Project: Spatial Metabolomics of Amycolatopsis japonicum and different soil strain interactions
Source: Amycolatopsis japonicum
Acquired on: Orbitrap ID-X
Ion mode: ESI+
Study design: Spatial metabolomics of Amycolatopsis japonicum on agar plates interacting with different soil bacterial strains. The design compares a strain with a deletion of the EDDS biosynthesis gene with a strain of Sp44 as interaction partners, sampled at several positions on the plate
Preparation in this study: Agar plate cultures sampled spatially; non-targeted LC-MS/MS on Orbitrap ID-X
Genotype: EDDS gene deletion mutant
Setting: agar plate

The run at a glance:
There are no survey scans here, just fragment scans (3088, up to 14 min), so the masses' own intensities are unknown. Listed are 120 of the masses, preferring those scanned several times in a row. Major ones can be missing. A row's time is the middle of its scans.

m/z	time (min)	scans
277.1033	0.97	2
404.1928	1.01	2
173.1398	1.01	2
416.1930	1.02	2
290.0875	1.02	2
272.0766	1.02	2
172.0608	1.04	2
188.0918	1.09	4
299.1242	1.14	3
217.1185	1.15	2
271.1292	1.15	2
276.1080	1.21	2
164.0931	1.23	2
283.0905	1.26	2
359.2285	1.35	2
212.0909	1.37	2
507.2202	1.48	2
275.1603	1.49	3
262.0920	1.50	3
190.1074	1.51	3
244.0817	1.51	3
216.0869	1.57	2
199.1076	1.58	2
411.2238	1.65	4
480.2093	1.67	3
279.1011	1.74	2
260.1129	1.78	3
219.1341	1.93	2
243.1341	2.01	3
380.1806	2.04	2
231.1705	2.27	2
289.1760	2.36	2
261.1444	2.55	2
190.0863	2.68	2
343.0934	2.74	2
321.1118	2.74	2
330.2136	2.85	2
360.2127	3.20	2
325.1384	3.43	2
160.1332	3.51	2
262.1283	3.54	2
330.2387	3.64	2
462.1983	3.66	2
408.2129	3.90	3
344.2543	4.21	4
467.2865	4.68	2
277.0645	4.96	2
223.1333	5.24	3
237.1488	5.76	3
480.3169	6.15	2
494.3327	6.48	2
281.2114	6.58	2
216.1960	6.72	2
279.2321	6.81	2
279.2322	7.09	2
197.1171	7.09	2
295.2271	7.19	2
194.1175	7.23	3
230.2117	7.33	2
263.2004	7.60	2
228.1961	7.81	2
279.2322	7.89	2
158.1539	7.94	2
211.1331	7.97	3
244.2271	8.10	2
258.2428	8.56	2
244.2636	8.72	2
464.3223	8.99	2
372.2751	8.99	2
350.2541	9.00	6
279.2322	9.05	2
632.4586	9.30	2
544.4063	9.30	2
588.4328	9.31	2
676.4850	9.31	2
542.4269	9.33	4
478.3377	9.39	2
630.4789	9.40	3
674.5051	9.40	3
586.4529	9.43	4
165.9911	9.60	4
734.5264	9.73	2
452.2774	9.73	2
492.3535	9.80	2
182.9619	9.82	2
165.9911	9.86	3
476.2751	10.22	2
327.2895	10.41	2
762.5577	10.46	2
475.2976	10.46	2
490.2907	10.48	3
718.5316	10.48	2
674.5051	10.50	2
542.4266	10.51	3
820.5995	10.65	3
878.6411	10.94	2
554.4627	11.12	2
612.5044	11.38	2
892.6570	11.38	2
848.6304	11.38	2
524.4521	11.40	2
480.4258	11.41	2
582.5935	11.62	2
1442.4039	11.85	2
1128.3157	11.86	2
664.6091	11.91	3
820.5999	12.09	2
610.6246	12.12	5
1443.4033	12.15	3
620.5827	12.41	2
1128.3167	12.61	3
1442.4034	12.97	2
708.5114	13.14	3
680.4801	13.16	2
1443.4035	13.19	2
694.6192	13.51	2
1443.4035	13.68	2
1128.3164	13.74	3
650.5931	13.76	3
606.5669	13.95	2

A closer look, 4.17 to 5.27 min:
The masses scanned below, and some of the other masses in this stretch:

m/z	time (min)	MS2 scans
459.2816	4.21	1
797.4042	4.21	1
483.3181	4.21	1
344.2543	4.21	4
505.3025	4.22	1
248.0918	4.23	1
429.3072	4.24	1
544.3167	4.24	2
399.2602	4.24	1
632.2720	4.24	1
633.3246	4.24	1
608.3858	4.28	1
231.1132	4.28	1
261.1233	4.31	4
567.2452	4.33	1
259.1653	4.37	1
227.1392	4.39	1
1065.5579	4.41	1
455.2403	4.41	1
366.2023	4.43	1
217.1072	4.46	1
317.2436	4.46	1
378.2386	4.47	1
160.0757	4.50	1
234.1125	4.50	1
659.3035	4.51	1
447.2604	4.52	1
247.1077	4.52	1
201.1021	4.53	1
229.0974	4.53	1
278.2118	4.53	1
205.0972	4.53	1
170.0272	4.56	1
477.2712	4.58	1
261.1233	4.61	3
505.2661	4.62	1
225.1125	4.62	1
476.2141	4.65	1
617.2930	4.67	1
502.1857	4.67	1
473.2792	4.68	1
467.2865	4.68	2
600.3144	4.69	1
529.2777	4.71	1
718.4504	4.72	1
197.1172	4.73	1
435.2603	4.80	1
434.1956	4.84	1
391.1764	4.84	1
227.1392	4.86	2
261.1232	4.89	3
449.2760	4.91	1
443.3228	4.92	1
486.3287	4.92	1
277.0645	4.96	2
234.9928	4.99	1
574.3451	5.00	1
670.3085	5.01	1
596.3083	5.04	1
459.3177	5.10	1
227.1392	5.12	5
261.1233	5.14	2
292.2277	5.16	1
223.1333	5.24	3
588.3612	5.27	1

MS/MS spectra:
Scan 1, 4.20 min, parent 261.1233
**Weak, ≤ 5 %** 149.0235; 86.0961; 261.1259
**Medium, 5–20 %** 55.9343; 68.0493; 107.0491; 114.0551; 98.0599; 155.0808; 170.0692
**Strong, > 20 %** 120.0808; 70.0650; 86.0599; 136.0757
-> Ion formula C14H17N2O3+; adduct and structure open.
Peaks:
68.0493 C4H6N+
70.0650 C4H8N+
86.0599 C4H8NO+
86.0961 C5H12N+
98.0599 C5H8NO+
107.0491 C7H7O+
114.0551 C5H8NO2+
120.0808 C8H10N+
136.0757 C8H10NO+
149.0235 C8H5O3+
155.0808 C7H11N2O2+
261.1259 C14H17N2O3+ (precursor)

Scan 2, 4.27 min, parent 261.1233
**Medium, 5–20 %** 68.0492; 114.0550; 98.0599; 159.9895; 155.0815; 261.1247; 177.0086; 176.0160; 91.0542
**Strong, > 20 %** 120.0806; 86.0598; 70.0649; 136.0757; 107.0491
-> Ion C14H17N2O3+, likely [M+H]+ of C14H16N2O3; structure open.
Peaks:
68.0492 C4H6N+
70.0649 C4H8N+
86.0598 C4H8NO+
91.0542 C7H7+
98.0599 C5H8NO+
107.0491 C7H7O+
114.0550 C5H8NO2+
120.0806 C8H10N+
136.0757 C8H10NO+
155.0815 C7H11N2O2+
261.1247 C14H17N2O3+ (precursor)

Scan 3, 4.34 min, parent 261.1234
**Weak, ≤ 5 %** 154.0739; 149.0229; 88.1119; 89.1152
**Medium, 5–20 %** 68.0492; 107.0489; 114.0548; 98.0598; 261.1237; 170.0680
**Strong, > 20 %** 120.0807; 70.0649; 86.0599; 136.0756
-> Ion C14H17N2O3+, likely [M+H]+ of C14H16N2O3; structure open.
Peaks:
68.0492 C4H6N+
70.0649 C4H8N+
86.0599 C4H8NO+
98.0598 C5H8NO+
107.0489 C7H7O+
114.0548 C5H8NO2+
120.0807 C8H10N+
136.0756 C8H10NO+
149.0229 C8H5O3+
261.1237 C14H17N2O3+ (precursor)

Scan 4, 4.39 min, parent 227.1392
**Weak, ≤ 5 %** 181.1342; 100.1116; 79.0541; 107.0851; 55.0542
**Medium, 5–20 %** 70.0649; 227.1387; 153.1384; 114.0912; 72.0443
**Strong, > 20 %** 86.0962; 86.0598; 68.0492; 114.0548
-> Level 3: C11H18N2O3 | [M+H]+ | cyclo(L-Leu-L-4-Hyp) or isomer | CC(C)CC1NC(=O)C2CC(O)CN2C1=O.
Peaks:
68.0492 C4H6N+
70.0649 C4H8N+
72.0443 C3H6NO+
86.0598 C4H8NO+
86.0962 C5H12N+
107.0851 C8H11+
114.0548 C5H8NO2+
114.0912 C6H12NO+
153.1384 C9H17N2+ loss of C2H2O3
181.1342 C10H17N2O+ loss of CH2O2
227.1387 C11H19N2O3+ (precursor)

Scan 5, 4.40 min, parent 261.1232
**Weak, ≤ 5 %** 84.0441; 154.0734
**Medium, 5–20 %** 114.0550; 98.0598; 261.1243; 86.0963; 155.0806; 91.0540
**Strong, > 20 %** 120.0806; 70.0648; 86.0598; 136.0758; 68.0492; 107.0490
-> Ion C14H17N2O3+, likely [M+H]+ of C14H16N2O3; structure open. Likely class: Carboxylic acids and derivatives.
Peaks:
68.0492 C4H6N+
70.0648 C4H8N+
84.0441 C4H6NO+
86.0598 C4H8NO+
86.0963 C5H12N+
91.0540 C7H7+
98.0598 C5H8NO+
107.0490 C7H7O+
114.0550 C5H8NO2+
120.0806 C8H10N+
136.0758 C8H10NO+
155.0806 C7H11N2O2+
261.1243 C14H17N2O3+ (precursor)

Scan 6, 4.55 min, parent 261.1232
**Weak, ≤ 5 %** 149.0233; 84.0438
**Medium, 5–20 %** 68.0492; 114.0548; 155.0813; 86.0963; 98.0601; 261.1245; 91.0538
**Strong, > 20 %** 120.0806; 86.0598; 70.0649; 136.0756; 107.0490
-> Ion formula C14H17N2O3+; adduct and structure open. Likely class: Carboxylic acids and derivatives.
Peaks:
68.0492 C4H6N+
70.0649 C4H8N+
84.0438 C4H6NO+
86.0598 C4H8NO+
86.0963 C5H12N+
91.0538 C7H7+
98.0601 C5H8NO+
107.0490 C7H7O+
114.0548 C5H8NO2+
120.0806 C8H10N+
136.0756 C8H10NO+
149.0233 C8H5O3+
155.0813 C7H11N2O2+
261.1245 C14H17N2O3+ (precursor)

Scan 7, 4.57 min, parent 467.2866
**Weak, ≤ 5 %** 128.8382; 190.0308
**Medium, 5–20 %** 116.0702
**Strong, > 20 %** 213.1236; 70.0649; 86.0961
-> Ion formula C23H39N4O6+; adduct and structure open.
Peaks:
70.0649 C4H8N+
86.0961 C5H12N+
116.0702 C5H10NO2+
213.1236 C10H17N2O3+

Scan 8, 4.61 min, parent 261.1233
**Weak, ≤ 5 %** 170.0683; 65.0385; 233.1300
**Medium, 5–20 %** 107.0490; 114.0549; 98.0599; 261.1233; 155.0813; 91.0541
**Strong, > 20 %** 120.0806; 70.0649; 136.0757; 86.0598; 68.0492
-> Ion formula C14H17N2O3+; adduct and structure open.
Peaks:
68.0492 C4H6N+
70.0649 C4H8N+
86.0598 C4H8NO+
91.0541 C7H7+
98.0599 C5H8NO+
107.0490 C7H7O+
114.0549 C5H8NO2+
120.0806 C8H10N+
136.0757 C8H10NO+
155.0813 C7H11N2O2+
261.1233 C14H17N2O3+ (precursor)

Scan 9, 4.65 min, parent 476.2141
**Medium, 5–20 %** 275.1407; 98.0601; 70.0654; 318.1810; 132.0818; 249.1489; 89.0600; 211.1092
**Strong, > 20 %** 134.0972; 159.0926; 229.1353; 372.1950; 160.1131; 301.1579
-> Low-mass fragments fit 98.0601 C5H8NO+, 89.0600 C4H9O2+, 70.0654 C4H8N+.

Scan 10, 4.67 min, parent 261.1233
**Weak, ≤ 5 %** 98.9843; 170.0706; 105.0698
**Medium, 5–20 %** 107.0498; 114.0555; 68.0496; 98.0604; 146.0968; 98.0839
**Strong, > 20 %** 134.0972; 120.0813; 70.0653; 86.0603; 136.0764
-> Ion C14H17N2O3+, likely [M+H]+ of C14H16N2O3; structure open. Likely class: Carboxylic acids and derivatives.
Peaks:
68.0496 C4H6N+
70.0653 C4H8N+
86.0603 C4H8NO+
98.0604 C5H8NO+
107.0498 C7H7O+
114.0555 C5H8NO2+
120.0813 C8H10N+
134.0972 C9H12N+
136.0764 C8H10NO+
146.0968 C10H12N+

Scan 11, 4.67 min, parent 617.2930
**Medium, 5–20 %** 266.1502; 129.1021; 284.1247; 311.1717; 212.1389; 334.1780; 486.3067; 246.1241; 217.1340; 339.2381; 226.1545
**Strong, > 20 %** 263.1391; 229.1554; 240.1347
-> Low-mass fragments fit 129.1021 C6H13N2O+.

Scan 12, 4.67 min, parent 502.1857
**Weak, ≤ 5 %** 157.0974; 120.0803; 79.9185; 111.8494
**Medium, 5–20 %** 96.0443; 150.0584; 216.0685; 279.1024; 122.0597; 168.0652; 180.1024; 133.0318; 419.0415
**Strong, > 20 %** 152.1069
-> Low-mass fragments fit 168.0652 C8H10NO3+, 152.1069 C9H14NO+, 122.0597 C7H8NO+, 96.0443 C5H6NO+. Ranked ion formulas (unconfirmed): C21H32N3O9S+ 0.23.

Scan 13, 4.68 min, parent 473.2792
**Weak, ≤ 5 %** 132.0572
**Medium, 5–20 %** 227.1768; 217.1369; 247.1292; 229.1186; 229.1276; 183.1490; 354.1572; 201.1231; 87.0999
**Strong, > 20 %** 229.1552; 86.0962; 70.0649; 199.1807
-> Low-mass fragments fit 86.0962 C5H12N+, 70.0649 C4H8N+.

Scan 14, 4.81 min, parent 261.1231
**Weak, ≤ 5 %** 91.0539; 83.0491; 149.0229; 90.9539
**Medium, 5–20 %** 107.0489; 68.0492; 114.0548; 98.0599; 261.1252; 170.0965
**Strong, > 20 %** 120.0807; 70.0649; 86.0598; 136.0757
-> Ion C14H17N2O3+, likely [M+H]+ of C14H16N2O3; structure open.
Peaks:
68.0492 C4H6N+
70.0649 C4H8N+
83.0491 C5H7O+
86.0598 C4H8NO+
91.0539 C7H7+
98.0599 C5H8NO+
107.0489 C7H7O+
114.0548 C5H8NO2+
120.0807 C8H10N+
136.0757 C8H10NO+
149.0229 C8H5O3+
170.0965 C12H12N+ loss of C2H5NO3
261.1252 C14H17N2O3+ (precursor)

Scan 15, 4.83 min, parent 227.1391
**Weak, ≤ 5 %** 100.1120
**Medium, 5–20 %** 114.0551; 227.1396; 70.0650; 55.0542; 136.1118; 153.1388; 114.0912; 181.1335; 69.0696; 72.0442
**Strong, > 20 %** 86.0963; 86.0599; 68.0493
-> Level 3: C11H18N2O3 | [M+H]+ | cyclo(L-Leu-L-4-Hyp) or isomer | CC(C)CC1NC(=O)C2CC(O)CN2C1=O.
Peaks:
68.0493 C4H6N+
69.0696 C5H9+
70.0650 C4H8N+
72.0442 C3H6NO+
86.0599 C4H8NO+
86.0963 C5H12N+
114.0551 C5H8NO2+
114.0912 C6H12NO+
136.1118 C9H14N+ loss of C2H5NO3
153.1388 C9H17N2+ loss of C2H2O3
181.1335 C10H17N2O+ loss of CH2O2
227.1396 C11H19N2O3+ (precursor)

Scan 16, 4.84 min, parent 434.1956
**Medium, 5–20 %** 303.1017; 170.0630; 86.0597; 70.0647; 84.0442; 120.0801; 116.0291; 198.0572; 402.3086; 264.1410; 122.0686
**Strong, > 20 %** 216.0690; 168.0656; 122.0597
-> Low-mass fragments fit 168.0656 C8H10NO3+, 122.0597 C7H8NO+, 120.0801 C8H10N+, 86.0597 C4H8NO+, 84.0442 C4H6NO+, 70.0647 C4H8N+. Ranked ion formulas (unconfirmed): C18H32N3O7S+ 0.27.

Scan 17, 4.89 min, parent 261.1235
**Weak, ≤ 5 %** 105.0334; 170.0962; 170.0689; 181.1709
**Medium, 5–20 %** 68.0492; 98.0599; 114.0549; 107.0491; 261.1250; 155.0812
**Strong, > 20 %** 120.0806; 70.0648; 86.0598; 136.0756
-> Ion formula C14H17N2O3+; adduct and structure open.
Peaks:
68.0492 C4H6N+
70.0648 C4H8N+
86.0598 C4H8NO+
98.0599 C5H8NO+
105.0334 C7H5O+
107.0491 C7H7O+
114.0549 C5H8NO2+
120.0806 C8H10N+
136.0756 C8H10NO+
155.0812 C7H11N2O2+
170.0962 C12H12N+ loss of C2H5NO3
261.1250 C14H17N2O3+ (precursor)

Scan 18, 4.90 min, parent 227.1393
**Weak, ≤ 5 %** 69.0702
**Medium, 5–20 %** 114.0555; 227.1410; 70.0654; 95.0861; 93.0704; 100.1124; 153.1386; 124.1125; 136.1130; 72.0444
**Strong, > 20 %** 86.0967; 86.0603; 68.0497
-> Tentative: cyclo(L-Leu-L-4-Hyp) (C11H18N2O3, [M+H]+), C1(=O)C(CC(C)C)NC(=O)C2CC(O)CN12, or a close isomer.
Peaks:
68.0497 C4H6N+
69.0702 C5H9+
70.0654 C4H8N+
72.0444 C3H6NO+
86.0603 C4H8NO+
86.0967 C5H12N+
93.0704 C7H9+
114.0555 C5H8NO2+
124.1125 C8H14N+
153.1386 C9H17N2+ loss of C2H2O3
227.1410 C11H19N2O3+ (precursor)

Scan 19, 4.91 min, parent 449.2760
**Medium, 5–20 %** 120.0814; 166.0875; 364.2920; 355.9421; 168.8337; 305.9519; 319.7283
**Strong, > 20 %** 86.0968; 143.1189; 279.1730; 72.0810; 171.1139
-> Tentative composition C23H37N4O5+. This ion alone may not settle the call.
Peaks:
72.0810 C4H10N+
86.0968 C5H12N+
120.0814 C8H10N+
279.1730 C20H23O+

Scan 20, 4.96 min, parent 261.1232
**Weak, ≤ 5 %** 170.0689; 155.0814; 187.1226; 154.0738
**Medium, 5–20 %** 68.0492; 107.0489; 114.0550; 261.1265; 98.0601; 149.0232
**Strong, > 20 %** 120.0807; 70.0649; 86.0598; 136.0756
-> Ion C14H17N2O3+, likely [M+H]+ of C14H16N2O3; structure open. Likely class: Carboxylic acids and derivatives.
Peaks:
68.0492 C4H6N+
70.0649 C4H8N+
86.0598 C4H8NO+
98.0601 C5H8NO+
107.0489 C7H7O+
114.0550 C5H8NO2+
120.0807 C8H10N+
136.0756 C8H10NO+
149.0232 C8H5O3+
155.0814 C7H11N2O2+

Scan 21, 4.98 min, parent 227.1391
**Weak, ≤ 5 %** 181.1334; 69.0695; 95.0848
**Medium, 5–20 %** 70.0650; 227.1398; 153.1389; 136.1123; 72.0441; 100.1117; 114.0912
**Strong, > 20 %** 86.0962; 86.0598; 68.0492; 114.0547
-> Formula C11H18N2O3, ion [M+H]+. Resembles cyclo(L-Leu-L-4-Hyp) (CC(C)CC1NC(=O)C2CC(O)CN2C1=O) but not peak for peak; possibly an isomer.
Peaks:
68.0492 C4H6N+
69.0695 C5H9+
70.0650 C4H8N+
72.0441 C3H6NO+
86.0598 C4H8NO+
86.0962 C5H12N+
114.0547 C5H8NO2+
114.0912 C6H12NO+
136.1123 C9H14N+ loss of C2H5NO3
153.1389 C9H17N2+ loss of C2H2O3
181.1334 C10H17N2O+ loss of CH2O2
227.1398 C11H19N2O3+ (precursor)

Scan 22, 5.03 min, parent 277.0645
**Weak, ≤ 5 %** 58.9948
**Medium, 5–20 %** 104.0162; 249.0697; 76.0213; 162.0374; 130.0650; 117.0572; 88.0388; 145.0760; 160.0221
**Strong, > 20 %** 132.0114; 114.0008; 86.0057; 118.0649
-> Ion C13H13N2O3S+, likely [M+H]+ of C13H12N2O3S; structure open.
Peaks:
58.9948 C2H3S+
76.0213 C2H6NS+
86.0057 C3H4NS+
88.0388 C3H6NO2+
104.0162 C3H6NOS+
114.0008 C4H4NOS+
118.0649 C8H8N+
130.0650 C9H8N+
132.0114 C4H6NO2S+
145.0760 C9H9N2+
160.0221 C9H6NS+
162.0374 C9H8NS+
249.0697 C12H13N2O2S+ loss of CO
Possible structures for C13H12N2O3S [M+H]+ (probability):
O=C(O)C1CSC(c2c[nH]c3ccccc23)C(=O)N1 (in silico), p=0.09
O=C(O)C1CSC(=O)C(c2c[nH]c3ccccc23)N1 (in silico), p=0.04
other, p=0.87

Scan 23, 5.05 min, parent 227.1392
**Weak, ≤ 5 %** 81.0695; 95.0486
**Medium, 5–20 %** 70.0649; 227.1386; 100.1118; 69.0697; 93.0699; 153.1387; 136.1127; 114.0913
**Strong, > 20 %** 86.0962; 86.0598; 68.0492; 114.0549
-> Tentative: cyclo(L-Leu-L-4-Hyp) (C11H18N2O3, [M+H]+), C1(=O)NC(CC(C)C)C(=O)N2CC(O)CC12, or a close isomer.
Peaks:
68.0492 C4H6N+
86.0598 C4H8NO+
86.0962 C5H12N+
114.0549 C5H8NO2+
114.0913 C6H12NO+
136.1127 C9H14N+ loss of C2H5NO3
153.1387 C9H17N2+ loss of C2H2O3
227.1386 C11H19N2O3+ (precursor)

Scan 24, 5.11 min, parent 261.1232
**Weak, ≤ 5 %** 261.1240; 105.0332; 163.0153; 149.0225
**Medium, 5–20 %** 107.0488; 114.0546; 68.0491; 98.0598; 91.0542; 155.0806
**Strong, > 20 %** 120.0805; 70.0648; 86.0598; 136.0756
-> Ion formula C14H17N2O3+; adduct and structure open. Likely class: Carboxylic acids and derivatives.
Peaks:
68.0491 C4H6N+
70.0648 C4H8N+
86.0598 C4H8NO+
91.0542 C7H7+
98.0598 C5H8NO+
105.0332 C7H5O+
107.0488 C7H7O+
114.0546 C5H8NO2+
120.0805 C8H10N+
136.0756 C8H10NO+
155.0806 C7H11N2O2+
261.1240 C14H17N2O3+ (precursor)

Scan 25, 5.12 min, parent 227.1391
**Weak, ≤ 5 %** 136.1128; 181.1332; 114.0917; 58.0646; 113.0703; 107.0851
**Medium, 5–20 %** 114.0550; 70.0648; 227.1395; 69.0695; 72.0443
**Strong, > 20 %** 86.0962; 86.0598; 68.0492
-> Level 3: C11H18N2O3 | [M+H]+ | cyclo(L-Leu-L-4-Hyp) or isomer | CC(C)CC1NC(=O)C2CC(O)CN2C1=O.
Peaks:
58.0646 C3H8N+
68.0492 C4H6N+
69.0695 C5H9+
70.0648 C4H8N+
72.0443 C3H6NO+
86.0598 C4H8NO+
86.0962 C5H12N+
107.0851 C8H11+
114.0550 C5H8NO2+
114.0917 C6H12NO+
136.1128 C9H14N+ loss of C2H5NO3
181.1332 C10H17N2O+ loss of CH2O2
227.1395 C11H19N2O3+ (precursor)

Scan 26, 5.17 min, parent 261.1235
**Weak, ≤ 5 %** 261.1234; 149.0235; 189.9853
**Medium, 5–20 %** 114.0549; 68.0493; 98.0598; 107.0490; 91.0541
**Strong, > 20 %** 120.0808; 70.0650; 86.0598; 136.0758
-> Ion C14H17N2O3+, likely [M+H]+ of C14H16N2O3; structure open.
Peaks:
68.0493 C4H6N+
70.0650 C4H8N+
86.0598 C4H8NO+
91.0541 C7H7+
98.0598 C5H8NO+
107.0490 C7H7O+
114.0549 C5H8NO2+
120.0808 C8H10N+
136.0758 C8H10NO+
261.1234 C14H17N2O3+ (precursor)

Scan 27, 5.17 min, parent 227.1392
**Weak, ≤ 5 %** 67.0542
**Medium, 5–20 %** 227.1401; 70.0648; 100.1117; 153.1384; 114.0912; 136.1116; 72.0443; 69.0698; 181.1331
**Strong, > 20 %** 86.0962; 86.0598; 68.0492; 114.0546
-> Formula C11H18N2O3, ion [M+H]+. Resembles cyclo(L-Leu-L-4-Hyp) (CC(C)CC1NC(=O)C2CC(O)CN2C1=O) but not peak for peak; possibly an isomer.
Peaks:
67.0542 C5H7+
68.0492 C4H6N+
69.0698 C5H9+
70.0648 C4H8N+
72.0443 C3H6NO+
86.0598 C4H8NO+
86.0962 C5H12N+
114.0546 C5H8NO2+
114.0912 C6H12NO+
136.1116 C9H14N+ loss of C2H5NO3
153.1384 C9H17N2+ loss of C2H2O3
181.1331 C10H17N2O+ loss of CH2O2
227.1401 C11H19N2O3+ (precursor)

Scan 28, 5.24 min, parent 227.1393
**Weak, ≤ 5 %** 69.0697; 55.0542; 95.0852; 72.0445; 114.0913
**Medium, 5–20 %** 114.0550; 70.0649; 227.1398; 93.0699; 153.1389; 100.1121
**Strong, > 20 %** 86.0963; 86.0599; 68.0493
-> [M+H]+ of C11H18N2O3. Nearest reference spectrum cyclo(L-Leu-L-4-Hyp), CC(C)CC1NC(=O)C2CC(O)CN2C1=O; the fit is partial, so an isomer is as likely.
Peaks:
68.0493 C4H6N+
69.0697 C5H9+
70.0649 C4H8N+
72.0445 C3H6NO+
86.0599 C4H8NO+
86.0963 C5H12N+
93.0699 C7H9+
114.0550 C5H8NO2+
114.0913 C6H12NO+
153.1389 C9H17N2+ loss of C2H2O3
227.1398 C11H19N2O3+ (precursor)

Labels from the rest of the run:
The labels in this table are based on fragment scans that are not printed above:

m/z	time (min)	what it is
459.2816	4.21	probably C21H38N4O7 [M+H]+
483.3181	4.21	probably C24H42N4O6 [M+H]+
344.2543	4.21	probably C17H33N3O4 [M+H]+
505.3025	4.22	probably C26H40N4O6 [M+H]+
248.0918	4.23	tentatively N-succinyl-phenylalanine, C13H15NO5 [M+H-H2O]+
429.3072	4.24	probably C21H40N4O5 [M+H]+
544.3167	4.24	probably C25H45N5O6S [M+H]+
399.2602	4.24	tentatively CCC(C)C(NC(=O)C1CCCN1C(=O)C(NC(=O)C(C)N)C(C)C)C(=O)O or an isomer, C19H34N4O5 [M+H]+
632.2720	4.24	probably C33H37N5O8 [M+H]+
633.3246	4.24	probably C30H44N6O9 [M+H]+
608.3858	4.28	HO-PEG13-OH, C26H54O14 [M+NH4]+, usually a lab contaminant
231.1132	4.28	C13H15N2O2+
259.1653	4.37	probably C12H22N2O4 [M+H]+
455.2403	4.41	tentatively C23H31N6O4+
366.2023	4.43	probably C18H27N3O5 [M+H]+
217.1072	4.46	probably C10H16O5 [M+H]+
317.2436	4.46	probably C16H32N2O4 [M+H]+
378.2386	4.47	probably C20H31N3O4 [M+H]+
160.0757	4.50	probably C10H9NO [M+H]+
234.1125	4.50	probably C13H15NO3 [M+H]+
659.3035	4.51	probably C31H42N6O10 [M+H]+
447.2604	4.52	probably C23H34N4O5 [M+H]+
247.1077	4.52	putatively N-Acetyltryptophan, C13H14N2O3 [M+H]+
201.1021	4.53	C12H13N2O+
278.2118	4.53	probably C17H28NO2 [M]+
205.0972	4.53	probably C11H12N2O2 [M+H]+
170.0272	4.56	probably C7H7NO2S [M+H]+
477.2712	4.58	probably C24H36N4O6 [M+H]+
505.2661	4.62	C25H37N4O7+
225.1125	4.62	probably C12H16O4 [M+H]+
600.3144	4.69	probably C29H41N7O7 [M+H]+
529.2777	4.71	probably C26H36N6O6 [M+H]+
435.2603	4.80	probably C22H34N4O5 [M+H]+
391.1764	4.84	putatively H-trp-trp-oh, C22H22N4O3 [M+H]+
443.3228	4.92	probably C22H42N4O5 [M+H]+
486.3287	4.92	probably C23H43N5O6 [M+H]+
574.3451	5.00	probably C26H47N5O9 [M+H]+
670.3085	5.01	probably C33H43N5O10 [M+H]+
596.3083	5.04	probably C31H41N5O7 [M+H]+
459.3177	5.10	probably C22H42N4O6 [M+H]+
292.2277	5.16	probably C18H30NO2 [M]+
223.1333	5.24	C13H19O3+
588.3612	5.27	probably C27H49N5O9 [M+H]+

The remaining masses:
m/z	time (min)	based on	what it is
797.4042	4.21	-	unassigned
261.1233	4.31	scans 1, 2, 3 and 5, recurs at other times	probably C14H16N2O3 [M+H]+ (perhaps background, or a peak's tail)
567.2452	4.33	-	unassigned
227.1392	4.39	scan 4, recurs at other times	tentatively cyclo(L-Leu-L-4-Hyp) or an isomer, C11H18N2O3 [M+H]+ (perhaps background, or a peak's tail)
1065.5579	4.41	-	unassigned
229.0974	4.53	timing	probably [M+H-H2O]+ of the molecule that gives 247.1077 (putatively N-Acetyltryptophan)
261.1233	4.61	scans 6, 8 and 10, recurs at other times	probably C14H16N2O3 [M+H]+ (perhaps background, or a peak's tail)
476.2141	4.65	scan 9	unassigned
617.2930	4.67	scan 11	unassigned
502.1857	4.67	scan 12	unassigned
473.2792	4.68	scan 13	unassigned
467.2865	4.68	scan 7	C23H39N4O6+
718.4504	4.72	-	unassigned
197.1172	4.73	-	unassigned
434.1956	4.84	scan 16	unassigned
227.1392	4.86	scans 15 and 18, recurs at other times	tentatively cyclo(L-Leu-L-4-Hyp) or an isomer, C11H18N2O3 [M+H]+ (perhaps background, or a peak's tail)
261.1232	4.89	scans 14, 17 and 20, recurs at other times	probably C14H16N2O3 [M+H]+ (perhaps background, or a peak's tail)
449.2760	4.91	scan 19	tentatively C23H37N4O5+
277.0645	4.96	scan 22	probably C13H12N2O3S [M+H]+
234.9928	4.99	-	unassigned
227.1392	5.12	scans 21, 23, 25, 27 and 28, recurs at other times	tentatively cyclo(L-Leu-L-4-Hyp) or an isomer, C11H18N2O3 [M+H]+ (perhaps background, or a peak's tail)
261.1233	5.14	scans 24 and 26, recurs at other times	probably C14H16N2O3 [M+H]+ (perhaps background, or a peak's tail)

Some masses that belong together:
- At 4.52 min, 2 masses probably come from one molecule, putatively N-Acetyltryptophan (C13H14N2O3): 247.1077 [M+H]+ and 229.0974 [M+H-H2O]+.